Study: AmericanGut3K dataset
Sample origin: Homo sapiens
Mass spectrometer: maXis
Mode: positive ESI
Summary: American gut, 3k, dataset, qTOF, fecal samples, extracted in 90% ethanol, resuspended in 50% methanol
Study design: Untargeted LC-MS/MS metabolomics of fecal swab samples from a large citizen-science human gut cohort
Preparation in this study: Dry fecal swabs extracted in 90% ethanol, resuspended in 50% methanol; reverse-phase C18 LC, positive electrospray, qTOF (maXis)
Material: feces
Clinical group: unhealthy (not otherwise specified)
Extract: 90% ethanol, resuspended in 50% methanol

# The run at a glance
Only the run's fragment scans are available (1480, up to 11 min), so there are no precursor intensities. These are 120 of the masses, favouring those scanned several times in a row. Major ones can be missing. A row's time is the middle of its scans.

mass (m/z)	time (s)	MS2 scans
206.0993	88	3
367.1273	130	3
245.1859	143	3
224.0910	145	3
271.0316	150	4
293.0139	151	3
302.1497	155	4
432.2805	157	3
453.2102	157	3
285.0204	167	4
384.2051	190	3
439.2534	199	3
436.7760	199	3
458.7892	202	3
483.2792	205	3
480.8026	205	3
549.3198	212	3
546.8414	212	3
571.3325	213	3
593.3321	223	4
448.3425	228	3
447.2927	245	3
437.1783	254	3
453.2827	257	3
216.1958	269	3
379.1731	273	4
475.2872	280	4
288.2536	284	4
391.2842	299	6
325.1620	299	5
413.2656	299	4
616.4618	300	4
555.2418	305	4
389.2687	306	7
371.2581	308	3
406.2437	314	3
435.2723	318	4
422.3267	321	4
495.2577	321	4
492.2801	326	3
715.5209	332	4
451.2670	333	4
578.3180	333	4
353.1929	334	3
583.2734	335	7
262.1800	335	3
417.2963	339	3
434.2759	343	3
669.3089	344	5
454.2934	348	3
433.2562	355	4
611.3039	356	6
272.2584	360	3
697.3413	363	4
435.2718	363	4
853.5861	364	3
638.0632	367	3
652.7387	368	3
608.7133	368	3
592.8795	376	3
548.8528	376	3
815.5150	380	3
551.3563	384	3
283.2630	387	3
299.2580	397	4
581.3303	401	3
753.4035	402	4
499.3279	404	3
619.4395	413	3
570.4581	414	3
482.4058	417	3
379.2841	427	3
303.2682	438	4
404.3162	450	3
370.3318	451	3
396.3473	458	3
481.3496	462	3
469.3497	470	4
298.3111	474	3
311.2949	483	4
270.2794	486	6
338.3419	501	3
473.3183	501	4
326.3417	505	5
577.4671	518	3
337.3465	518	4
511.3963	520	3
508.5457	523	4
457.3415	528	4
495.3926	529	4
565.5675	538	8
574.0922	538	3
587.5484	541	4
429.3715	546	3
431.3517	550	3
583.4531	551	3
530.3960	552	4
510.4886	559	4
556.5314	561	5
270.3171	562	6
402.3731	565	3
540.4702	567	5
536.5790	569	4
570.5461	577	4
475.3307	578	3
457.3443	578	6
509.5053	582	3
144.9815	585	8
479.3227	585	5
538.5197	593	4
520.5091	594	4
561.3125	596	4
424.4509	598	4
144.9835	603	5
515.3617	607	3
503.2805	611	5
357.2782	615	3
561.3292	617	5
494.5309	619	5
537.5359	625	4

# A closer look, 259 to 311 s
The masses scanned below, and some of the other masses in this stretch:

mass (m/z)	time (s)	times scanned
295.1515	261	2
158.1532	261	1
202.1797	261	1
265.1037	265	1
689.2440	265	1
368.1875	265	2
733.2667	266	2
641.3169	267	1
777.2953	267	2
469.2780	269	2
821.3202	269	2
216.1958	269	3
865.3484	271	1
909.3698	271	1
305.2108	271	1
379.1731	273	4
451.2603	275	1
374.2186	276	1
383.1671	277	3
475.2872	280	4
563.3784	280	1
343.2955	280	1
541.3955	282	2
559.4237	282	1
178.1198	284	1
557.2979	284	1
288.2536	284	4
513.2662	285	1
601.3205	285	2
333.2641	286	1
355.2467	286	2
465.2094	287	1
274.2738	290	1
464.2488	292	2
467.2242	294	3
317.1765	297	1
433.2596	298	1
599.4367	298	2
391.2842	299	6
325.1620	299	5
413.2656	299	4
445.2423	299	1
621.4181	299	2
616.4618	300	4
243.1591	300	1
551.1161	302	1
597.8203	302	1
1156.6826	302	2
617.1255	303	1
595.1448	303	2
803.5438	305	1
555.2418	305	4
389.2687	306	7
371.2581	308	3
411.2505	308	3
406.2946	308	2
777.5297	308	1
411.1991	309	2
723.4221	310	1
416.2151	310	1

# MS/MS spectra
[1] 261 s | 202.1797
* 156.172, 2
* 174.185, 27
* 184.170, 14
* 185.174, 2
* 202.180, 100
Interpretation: Ion C11H24NO2+, likely [M+H]+ of C11H23NO2; structure open. Confidence 0.97.
Annotated peaks:
  202.180 = precursor
  184.170 = C11H22NO+
  174.185 = C10H24NO+
Structure candidates for C11H23NO2 [M+H]+, most likely first:
  CCCCCCCCN(C=O)CCO (in silico): 18%
  not listed: 82%

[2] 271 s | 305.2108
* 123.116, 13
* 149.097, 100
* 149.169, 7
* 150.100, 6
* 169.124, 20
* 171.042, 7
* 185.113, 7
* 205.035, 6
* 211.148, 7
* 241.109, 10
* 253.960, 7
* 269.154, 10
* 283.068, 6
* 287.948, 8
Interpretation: Tentative composition C19H29O3+. Confidence 0.88.
Annotated peaks:
  211.148 = C16H19+
  149.097 = C10H13O+

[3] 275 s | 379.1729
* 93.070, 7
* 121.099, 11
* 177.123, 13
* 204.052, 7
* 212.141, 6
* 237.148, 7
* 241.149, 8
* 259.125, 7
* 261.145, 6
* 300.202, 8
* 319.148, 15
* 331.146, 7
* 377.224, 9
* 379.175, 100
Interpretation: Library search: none. No formula scored well. Fragments with one fitting formula: 93.070 C7H9+.

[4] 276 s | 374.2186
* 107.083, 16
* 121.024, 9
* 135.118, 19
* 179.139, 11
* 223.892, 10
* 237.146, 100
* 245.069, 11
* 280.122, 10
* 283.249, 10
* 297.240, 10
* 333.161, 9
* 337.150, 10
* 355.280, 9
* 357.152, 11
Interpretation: Tentative composition C18H32NO7+. This scan alone may not settle the call. Some main peaks are unassigned, so the spectrum may be mixed.

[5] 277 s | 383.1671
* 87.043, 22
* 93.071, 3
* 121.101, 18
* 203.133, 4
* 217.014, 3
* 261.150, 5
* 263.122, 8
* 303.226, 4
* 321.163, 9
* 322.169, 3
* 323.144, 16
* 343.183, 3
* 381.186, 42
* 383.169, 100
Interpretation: Tentative composition C17H28NaO8+. This scan alone may not settle the call.

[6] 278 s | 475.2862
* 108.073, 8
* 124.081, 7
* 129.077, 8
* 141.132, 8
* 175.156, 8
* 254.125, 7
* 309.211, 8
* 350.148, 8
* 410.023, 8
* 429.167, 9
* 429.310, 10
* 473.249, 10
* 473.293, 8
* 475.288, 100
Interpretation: Tentative composition C28H43O4S+. This scan alone may not settle the call.

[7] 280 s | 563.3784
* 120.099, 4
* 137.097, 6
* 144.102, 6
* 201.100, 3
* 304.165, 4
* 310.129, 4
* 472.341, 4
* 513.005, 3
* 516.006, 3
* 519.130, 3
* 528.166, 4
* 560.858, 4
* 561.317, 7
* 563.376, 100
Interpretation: Tentative composition C27H56NaO10+. This ion alone may not settle the call.

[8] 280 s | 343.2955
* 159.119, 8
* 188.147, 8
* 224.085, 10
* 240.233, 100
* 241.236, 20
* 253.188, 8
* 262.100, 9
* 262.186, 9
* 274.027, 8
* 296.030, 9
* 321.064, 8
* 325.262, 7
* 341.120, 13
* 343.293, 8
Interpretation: Ion formula C19H39N2O3+; adduct and structure open. Confidence 0.93. Likely class: Carboxylic acids and derivatives.
Annotated peaks:
  343.293 = precursor
  240.233 = C15H30NO+

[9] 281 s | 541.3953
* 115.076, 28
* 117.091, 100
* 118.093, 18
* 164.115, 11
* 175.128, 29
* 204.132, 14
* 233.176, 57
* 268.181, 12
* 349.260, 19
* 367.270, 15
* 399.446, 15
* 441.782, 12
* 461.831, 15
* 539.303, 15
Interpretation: Tentative composition C27H57O10+.

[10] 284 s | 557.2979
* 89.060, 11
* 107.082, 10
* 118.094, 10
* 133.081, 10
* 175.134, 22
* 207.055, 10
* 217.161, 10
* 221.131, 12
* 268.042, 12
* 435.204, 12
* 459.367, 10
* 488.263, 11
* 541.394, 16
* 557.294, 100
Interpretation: Tentative composition C25H49O11S+. This spectrum alone may not be enough to confirm it.

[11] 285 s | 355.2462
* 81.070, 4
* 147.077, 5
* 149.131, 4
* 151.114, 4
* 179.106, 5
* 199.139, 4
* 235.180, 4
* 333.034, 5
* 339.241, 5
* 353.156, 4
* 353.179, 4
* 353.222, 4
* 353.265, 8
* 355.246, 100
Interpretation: Ion formula C18H36NaO5+; adduct and structure open. This ion alone may not settle the call.

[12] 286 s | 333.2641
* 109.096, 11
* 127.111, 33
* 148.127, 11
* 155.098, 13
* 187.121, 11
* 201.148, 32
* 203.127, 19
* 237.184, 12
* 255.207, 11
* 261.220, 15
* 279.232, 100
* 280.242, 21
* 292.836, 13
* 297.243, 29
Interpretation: Ion formula C18H37O5+; adduct and structure open. Confidence 0.92. Likely class: Fatty Acyls.
Annotated peaks:
  297.243 = C18H33O3+
  279.232 = C18H31O2+
  261.220 = C18H29O+
  237.184 = C15H25O2+
  203.127 = C10H19O4+
  201.148 = C11H21O3+
  127.111 = C8H15O+
Structure candidates for C18H36O5 [M+H]+, most likely first:
  Isophloionolic acid, O=C(O)CCCCCCCC(O)C(O)CCCCCCCCO: 21%
  9,10,13-trihydroxystearic acid, CCCCCC(O)CCC(O)C(O)CCCCCCCC(=O)O: 6%
  9,10,12-trihydroxyoctadecanoic acid, CCCCCCC(O)CC(O)C(O)CCCCCCCC(=O)O: 5%
  9,10,14-trihydroxyoctadecanoic acid, CCCCC(O)CCCC(O)C(O)CCCCCCCC(=O)O: 4%
  not listed: 64%

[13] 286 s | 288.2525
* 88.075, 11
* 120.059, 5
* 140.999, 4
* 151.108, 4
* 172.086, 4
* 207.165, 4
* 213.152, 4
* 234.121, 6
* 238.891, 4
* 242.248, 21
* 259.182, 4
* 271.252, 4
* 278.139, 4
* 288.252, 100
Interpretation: Ion C16H34NO3+, likely [M+H]+ of C16H33NO3; structure open.

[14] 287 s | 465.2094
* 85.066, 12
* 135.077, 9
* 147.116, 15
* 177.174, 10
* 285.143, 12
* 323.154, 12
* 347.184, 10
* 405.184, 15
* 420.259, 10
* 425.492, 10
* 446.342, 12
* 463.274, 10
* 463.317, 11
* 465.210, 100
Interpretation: Tentative composition C22H34NaO9+. This scan alone may not settle the call.

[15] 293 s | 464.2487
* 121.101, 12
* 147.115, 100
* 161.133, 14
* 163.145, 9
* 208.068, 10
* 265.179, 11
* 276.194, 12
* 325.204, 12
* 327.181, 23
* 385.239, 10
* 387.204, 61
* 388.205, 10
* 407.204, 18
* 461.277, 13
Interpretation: Tentative composition C21H38NO10+. This scan alone may not settle the call.

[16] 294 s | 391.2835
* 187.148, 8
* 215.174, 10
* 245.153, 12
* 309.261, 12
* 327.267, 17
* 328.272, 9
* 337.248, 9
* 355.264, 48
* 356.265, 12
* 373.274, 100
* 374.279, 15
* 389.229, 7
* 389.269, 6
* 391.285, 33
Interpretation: Ion formula C24H39O4+; adduct and structure open. Confidence 1.00. Likely class: Steroids and steroid derivatives.
Annotated peaks:
  391.285 = precursor
  373.274 = C24H37O3+
  355.264 = C24H35O2+
  327.267 = C23H35O+
  245.153 = C16H21O2+
  187.148 = C14H19+

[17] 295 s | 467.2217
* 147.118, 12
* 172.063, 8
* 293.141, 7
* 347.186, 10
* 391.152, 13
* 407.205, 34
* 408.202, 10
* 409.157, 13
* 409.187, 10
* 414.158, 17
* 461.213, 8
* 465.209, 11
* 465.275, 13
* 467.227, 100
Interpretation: Tentative composition C22H36NaO9+. This scan alone may not settle the call.

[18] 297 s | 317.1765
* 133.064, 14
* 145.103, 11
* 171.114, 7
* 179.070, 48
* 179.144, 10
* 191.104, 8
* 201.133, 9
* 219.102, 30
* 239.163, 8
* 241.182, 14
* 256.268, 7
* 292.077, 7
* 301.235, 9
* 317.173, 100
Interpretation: Ion formula C19H25O4+; adduct and structure open. This scan alone may not settle the call.

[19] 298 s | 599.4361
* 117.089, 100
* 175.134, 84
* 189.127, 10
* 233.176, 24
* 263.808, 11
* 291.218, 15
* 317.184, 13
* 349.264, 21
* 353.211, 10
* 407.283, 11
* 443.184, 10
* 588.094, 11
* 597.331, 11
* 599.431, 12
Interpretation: Ion formula C30H63O11+; adduct and structure open. This scan alone may not settle the call.

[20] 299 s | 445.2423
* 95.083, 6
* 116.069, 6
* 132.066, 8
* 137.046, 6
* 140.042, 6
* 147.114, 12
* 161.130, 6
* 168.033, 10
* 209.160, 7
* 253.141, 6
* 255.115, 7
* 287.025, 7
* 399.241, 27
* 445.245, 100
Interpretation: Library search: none. No formula scored well. Fragments with one fitting formula: 132.066 C5H10NO3+.

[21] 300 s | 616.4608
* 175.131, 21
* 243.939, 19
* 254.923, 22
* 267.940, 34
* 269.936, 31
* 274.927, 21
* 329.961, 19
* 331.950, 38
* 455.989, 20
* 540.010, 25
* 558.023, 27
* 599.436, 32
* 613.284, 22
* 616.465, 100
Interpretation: Tentative composition C30H66NO11+. This scan alone may not settle the call. Some main peaks are unassigned, so the spectrum may be mixed.

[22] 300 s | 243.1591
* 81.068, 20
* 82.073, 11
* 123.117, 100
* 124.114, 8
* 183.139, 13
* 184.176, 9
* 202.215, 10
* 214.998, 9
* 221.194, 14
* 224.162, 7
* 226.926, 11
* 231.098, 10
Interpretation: Ion C13H23O4+, likely [M+H]+ of C13H22O4; structure open. This scan alone may not settle the call. Confidence 0.88.
Annotated peaks:
  183.139 = C11H19O2+
  123.117 = C9H15+

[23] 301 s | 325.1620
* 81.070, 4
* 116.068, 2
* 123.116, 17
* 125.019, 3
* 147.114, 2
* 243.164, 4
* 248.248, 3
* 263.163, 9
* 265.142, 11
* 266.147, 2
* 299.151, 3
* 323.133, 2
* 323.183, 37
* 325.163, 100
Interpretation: Tentative composition C15H26NaO6+. This scan alone may not settle the call.

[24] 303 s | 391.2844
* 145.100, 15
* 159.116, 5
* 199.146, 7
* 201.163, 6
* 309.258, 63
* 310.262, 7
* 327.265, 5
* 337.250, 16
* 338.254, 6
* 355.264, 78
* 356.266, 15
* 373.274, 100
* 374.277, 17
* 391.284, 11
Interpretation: [M+H]+ of C24H38O4. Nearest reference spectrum 12-Ketolithocholic acid, CC(CCC(=O)O)C1CCC2C3CCC4CC(O)CCC4(C)C3CC(=O)C12C; the fit is partial, so an isomer is as likely. Belongs to Lipids and lipid-like molecules / Steroids and steroid derivatives.
Annotated peaks:
  391.284 = precursor
  373.274 = C24H37O3+
  355.264 = C24H35O2+
  337.250 = C24H33O+
  309.258 = C23H33+
  201.163 = C15H21+
  145.100 = C11H13+

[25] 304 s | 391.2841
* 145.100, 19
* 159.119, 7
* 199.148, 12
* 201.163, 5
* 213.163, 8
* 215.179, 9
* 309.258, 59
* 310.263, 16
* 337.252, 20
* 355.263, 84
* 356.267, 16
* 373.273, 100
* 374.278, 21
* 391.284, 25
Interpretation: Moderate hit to 12-Ketolithocholic acid, C(=O)(O)CCC(C)C1CCC2C3CCC4CC(O)CCC4(C)C3CC(=O)C12C; C24H38O4 as [M+H]+. The formula is firmer than the structure. Belongs to Lipids and lipid-like molecules / Steroids and steroid derivatives.
Annotated peaks:
  391.284 = precursor
  373.273 = C24H37O3+
  355.263 = C24H35O2+
  337.252 = C24H33O+
  309.258 = C23H33+
  215.179 = C16H23+
  213.163 = C16H21+
  201.163 = C15H21+
  199.148 = C15H19+
  145.100 = C11H13+

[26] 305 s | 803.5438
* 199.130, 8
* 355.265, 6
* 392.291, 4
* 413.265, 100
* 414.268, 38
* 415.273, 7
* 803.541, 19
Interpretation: Ion formula C48H76NaO8+; adduct and structure open. Confidence 0.99. Likely class: Steroids and steroid derivatives.
Annotated peaks:
  803.541 = precursor
  355.265 = C24H35O2+
  199.130 = C9H20NaO3+

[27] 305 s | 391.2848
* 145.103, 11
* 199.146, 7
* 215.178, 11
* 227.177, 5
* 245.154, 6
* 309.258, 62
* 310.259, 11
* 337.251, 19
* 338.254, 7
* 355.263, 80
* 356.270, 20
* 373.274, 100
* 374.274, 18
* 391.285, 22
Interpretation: Level 2: 12-Ketolithocholic acid | C24H38O4 | [M+H]+ | CC(CCC(=O)O)C1CCC2C3CCC4CC(O)CCC4(C)C3CC(=O)C12C. (Lipids and lipid-like molecules > Steroids and steroid derivatives).
Annotated peaks:
  391.285 = precursor
  373.274 = C24H37O3+
  356.270 = C24H36O2+•
  355.263 = C24H35O2+
  337.251 = C24H33O+
  309.258 = C23H33+
  245.154 = C16H21O2+
  215.178 = C16H23+

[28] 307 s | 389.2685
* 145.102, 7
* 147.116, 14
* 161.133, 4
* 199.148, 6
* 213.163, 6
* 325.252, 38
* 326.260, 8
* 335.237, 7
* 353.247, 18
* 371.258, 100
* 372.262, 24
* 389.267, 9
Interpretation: Ion formula C24H37O4+; adduct and structure open. Confidence 1.00. Likely class: Steroids and steroid derivatives.
Annotated peaks:
  389.267 = precursor
  371.258 = C24H35O3+
  353.247 = C24H33O2+
  335.237 = C24H31O+
  325.252 = C23H33O+
  213.163 = C16H21+
  199.148 = C15H19+
  147.116 = C11H15+
  145.102 = C11H13+

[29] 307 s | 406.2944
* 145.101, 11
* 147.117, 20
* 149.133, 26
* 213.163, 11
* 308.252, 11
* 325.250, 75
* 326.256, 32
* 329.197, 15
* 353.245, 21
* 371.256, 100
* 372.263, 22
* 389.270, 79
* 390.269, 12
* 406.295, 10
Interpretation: Ion C24H40NO4+, likely [M+NH4]+ of C24H36O4; structure open. Confidence 0.96. Likely class: Steroids and steroid derivatives.
Annotated peaks:
  406.295 = precursor
  389.270 = C24H37O4+
  372.263 = C24H36O3+•
  371.256 = C24H35O3+
  353.245 = C24H33O2+
  325.250 = C23H33O+
  213.163 = C16H21+
  149.133 = C11H17+
  147.117 = C11H15+
  145.101 = C11H13+
Structure candidates for C24H36O4 [M+NH4]+, most likely first:
  3,12-Diketocholanic acid, CC(CCC(=O)O)C1CCC2C3CCC4CC(=O)CCC4(C)C3CC(=O)C12C: 40%
  3,7-Diketocholanic acid, CC(CCC(=O)O)C1CCC2C3C(=O)CC4CC(=O)CCC4(C)C3CCC12C: 3%
  not listed: 57%

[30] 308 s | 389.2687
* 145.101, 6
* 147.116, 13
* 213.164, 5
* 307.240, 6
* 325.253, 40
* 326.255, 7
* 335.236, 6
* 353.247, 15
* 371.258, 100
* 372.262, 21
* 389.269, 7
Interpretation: Elutes with scan 29, and the two masses fit one molecule, C24H36O4, as [M+NH4]+ there and [M+H]+ here. That would make the ion C24H37O4+.
Annotated peaks:
  389.269 = precursor
  371.258 = C24H35O3+
  353.247 = C24H33O2+
  335.236 = C24H31O+
  325.253 = C23H33O+
  307.240 = C23H31+
  213.164 = C16H21+
  147.116 = C11H15+
  145.101 = C11H13+

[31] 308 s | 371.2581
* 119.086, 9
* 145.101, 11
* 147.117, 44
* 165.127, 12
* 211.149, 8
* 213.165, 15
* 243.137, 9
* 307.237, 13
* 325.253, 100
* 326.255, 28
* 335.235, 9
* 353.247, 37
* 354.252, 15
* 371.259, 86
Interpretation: Comes out with scan 29, and the two masses fit one molecule, C24H36O4, as [M+NH4]+ there and [M+H-H2O]+ here. So this ion is probably C24H35O3+.
Annotated peaks:
  371.259 = precursor
  353.247 = C24H33O2+
  335.235 = C24H31O+
  325.253 = C23H33O+
  243.137 = C16H19O2+
  211.149 = C16H19+
  165.127 = C11H17O+
  147.117 = C11H15+
  145.101 = C11H13+
  119.086 = C9H11+

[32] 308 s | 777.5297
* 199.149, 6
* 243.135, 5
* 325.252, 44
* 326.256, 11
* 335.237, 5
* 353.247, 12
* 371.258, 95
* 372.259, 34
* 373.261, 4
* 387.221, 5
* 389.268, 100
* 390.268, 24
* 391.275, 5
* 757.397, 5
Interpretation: Appears at about the same time as scan 29, and together they fit one molecule, C24H36O4, as [M+NH4]+ there and [2M+H]+ here. That would make the ion C48H73O8+.
Annotated peaks:
  389.268 = C24H37O4+
  371.258 = C24H35O3+
  353.247 = C24H33O2+
  335.237 = C24H31O+
  325.252 = C23H33O+

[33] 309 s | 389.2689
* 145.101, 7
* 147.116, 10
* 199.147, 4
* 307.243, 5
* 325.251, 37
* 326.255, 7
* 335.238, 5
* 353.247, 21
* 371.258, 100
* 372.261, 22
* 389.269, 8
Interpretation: Appears at about the same time as scan 29, and together they fit one molecule, C24H36O4, as [M+NH4]+ there and [M+H]+ here. The ion is then C24H37O4+.
Annotated peaks:
  389.269 = precursor
  371.258 = C24H35O3+
  353.247 = C24H33O2+
  335.238 = C24H31O+
  325.251 = C23H33O+
  307.243 = C23H31+
  199.147 = C15H19+
  147.116 = C11H15+
  145.101 = C11H13+

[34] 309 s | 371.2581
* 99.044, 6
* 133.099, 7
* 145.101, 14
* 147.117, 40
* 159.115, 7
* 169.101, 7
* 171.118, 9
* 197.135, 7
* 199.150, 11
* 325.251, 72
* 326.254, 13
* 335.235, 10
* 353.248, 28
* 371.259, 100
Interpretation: Elutes with scan 29, and the two masses fit one molecule, C24H36O4, as [M+NH4]+ there and [M+H-H2O]+ here. The ion is then C24H35O3+.
Annotated peaks:
  371.259 = precursor
  353.248 = C24H33O2+
  335.235 = C24H31O+
  325.251 = C23H33O+
  169.101 = C13H13+
  147.117 = C11H15+
  145.101 = C11H13+
  99.044 = C5H7O2+

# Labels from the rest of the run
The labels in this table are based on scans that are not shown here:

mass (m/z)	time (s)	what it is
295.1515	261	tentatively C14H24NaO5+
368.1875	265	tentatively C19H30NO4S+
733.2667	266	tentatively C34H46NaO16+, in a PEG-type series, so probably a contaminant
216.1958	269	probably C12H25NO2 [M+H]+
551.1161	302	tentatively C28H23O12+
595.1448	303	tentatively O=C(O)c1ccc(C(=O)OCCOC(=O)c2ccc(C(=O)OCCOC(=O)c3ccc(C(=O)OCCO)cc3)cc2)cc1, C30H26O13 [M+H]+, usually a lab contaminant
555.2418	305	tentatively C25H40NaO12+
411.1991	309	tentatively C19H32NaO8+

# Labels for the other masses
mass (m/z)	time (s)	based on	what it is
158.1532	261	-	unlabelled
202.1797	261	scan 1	probably C11H23NO2 [M+H]+
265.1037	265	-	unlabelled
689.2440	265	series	probably a PEG-type polymer or detergent, in a series with steps of C2H4O
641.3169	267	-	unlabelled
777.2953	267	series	probably a PEG-type polymer or detergent, in a series with steps of C2H4O
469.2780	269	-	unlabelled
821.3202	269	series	probably a PEG-type polymer or detergent, in a series with steps of C2H4O
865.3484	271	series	probably a PEG-type polymer or detergent, in a series with steps of C2H4O
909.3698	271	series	probably a PEG-type polymer or detergent, in a series with steps of C2H4O
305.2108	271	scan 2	tentatively C19H29O3+
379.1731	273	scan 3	unlabelled
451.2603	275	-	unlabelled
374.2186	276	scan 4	tentatively C18H32NO7+ (the spectrum may be mixed)
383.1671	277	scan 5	tentatively C17H28NaO8+
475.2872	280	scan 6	tentatively C28H43O4S+
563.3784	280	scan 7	tentatively C27H56NaO10+
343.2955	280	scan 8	C19H39N2O3+
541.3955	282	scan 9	tentatively C27H57O10+
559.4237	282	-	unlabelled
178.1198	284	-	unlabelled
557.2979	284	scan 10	tentatively C25H49O11S+
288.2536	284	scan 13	probably C16H33NO3 [M+H]+
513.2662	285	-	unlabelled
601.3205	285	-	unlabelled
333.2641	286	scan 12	C18H37O5+
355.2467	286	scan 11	probably C18H36NaO5+
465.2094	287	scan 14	tentatively C22H34NaO9+
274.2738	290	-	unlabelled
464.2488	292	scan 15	tentatively C21H38NO10+
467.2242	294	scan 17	tentatively C22H36NaO9+
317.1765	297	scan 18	probably C19H25O4+
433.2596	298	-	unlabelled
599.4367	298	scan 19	probably C30H63O11+
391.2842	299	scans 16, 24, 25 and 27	putatively 12-Ketolithocholic acid, C24H38O4 [M+H]+
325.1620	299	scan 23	tentatively C15H26NaO6+
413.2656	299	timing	probably [M+Na]+ of the molecule that gives 391.2842 (putatively 12-Ketolithocholic acid)
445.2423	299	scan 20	unlabelled
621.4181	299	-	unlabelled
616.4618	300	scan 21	tentatively C30H66NO11+ (the spectrum may be mixed)
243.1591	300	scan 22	probably C13H22O4 [M+H]+
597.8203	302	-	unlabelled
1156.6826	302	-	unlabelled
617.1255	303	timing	probably [M+Na]+ of the molecule that gives 595.1448 (C30H26O13), usually a lab contaminant
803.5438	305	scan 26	C48H76NaO8+
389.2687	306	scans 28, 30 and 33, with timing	probably [M+H]+ of the molecule that gives 406.2946 (C24H36O4)
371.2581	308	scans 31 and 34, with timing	probably [M+H-H2O]+ of the molecule that gives 406.2946 (C24H36O4)
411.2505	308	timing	probably [M+Na]+ of the molecule that gives 406.2946 (C24H36O4)
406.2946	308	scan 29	probably C24H36O4 [M+NH4]+
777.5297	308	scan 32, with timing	probably [2M+H]+ of the molecule that gives 406.2946 (C24H36O4)
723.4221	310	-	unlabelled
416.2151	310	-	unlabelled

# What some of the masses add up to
- At 299 s, 2 masses probably come from one molecule, putatively 12-Ketolithocholic acid (C24H38O4): 391.2842 [M+H]+ and 413.2656 [M+Na]+.
- At 303 s, 2 masses probably come from one molecule, tentatively O=C(O)c1ccc(C(=O)OCCOC(=O)c2ccc(C(=O)OCCOC(=O)c3ccc(C(=O)OCCO)cc3)cc2)cc1 (C30H26O13), usually a lab contaminant: 595.1448 [M+H]+ and 617.1255 [M+Na]+.
- At 308 s, 5 masses probably come from one molecule, C24H36O4: 406.2946 [M+NH4]+, 389.2687 [M+H]+, 411.2505 [M+Na]+, 371.2581 [M+H-H2O]+ and 777.5297 [2M+H]+.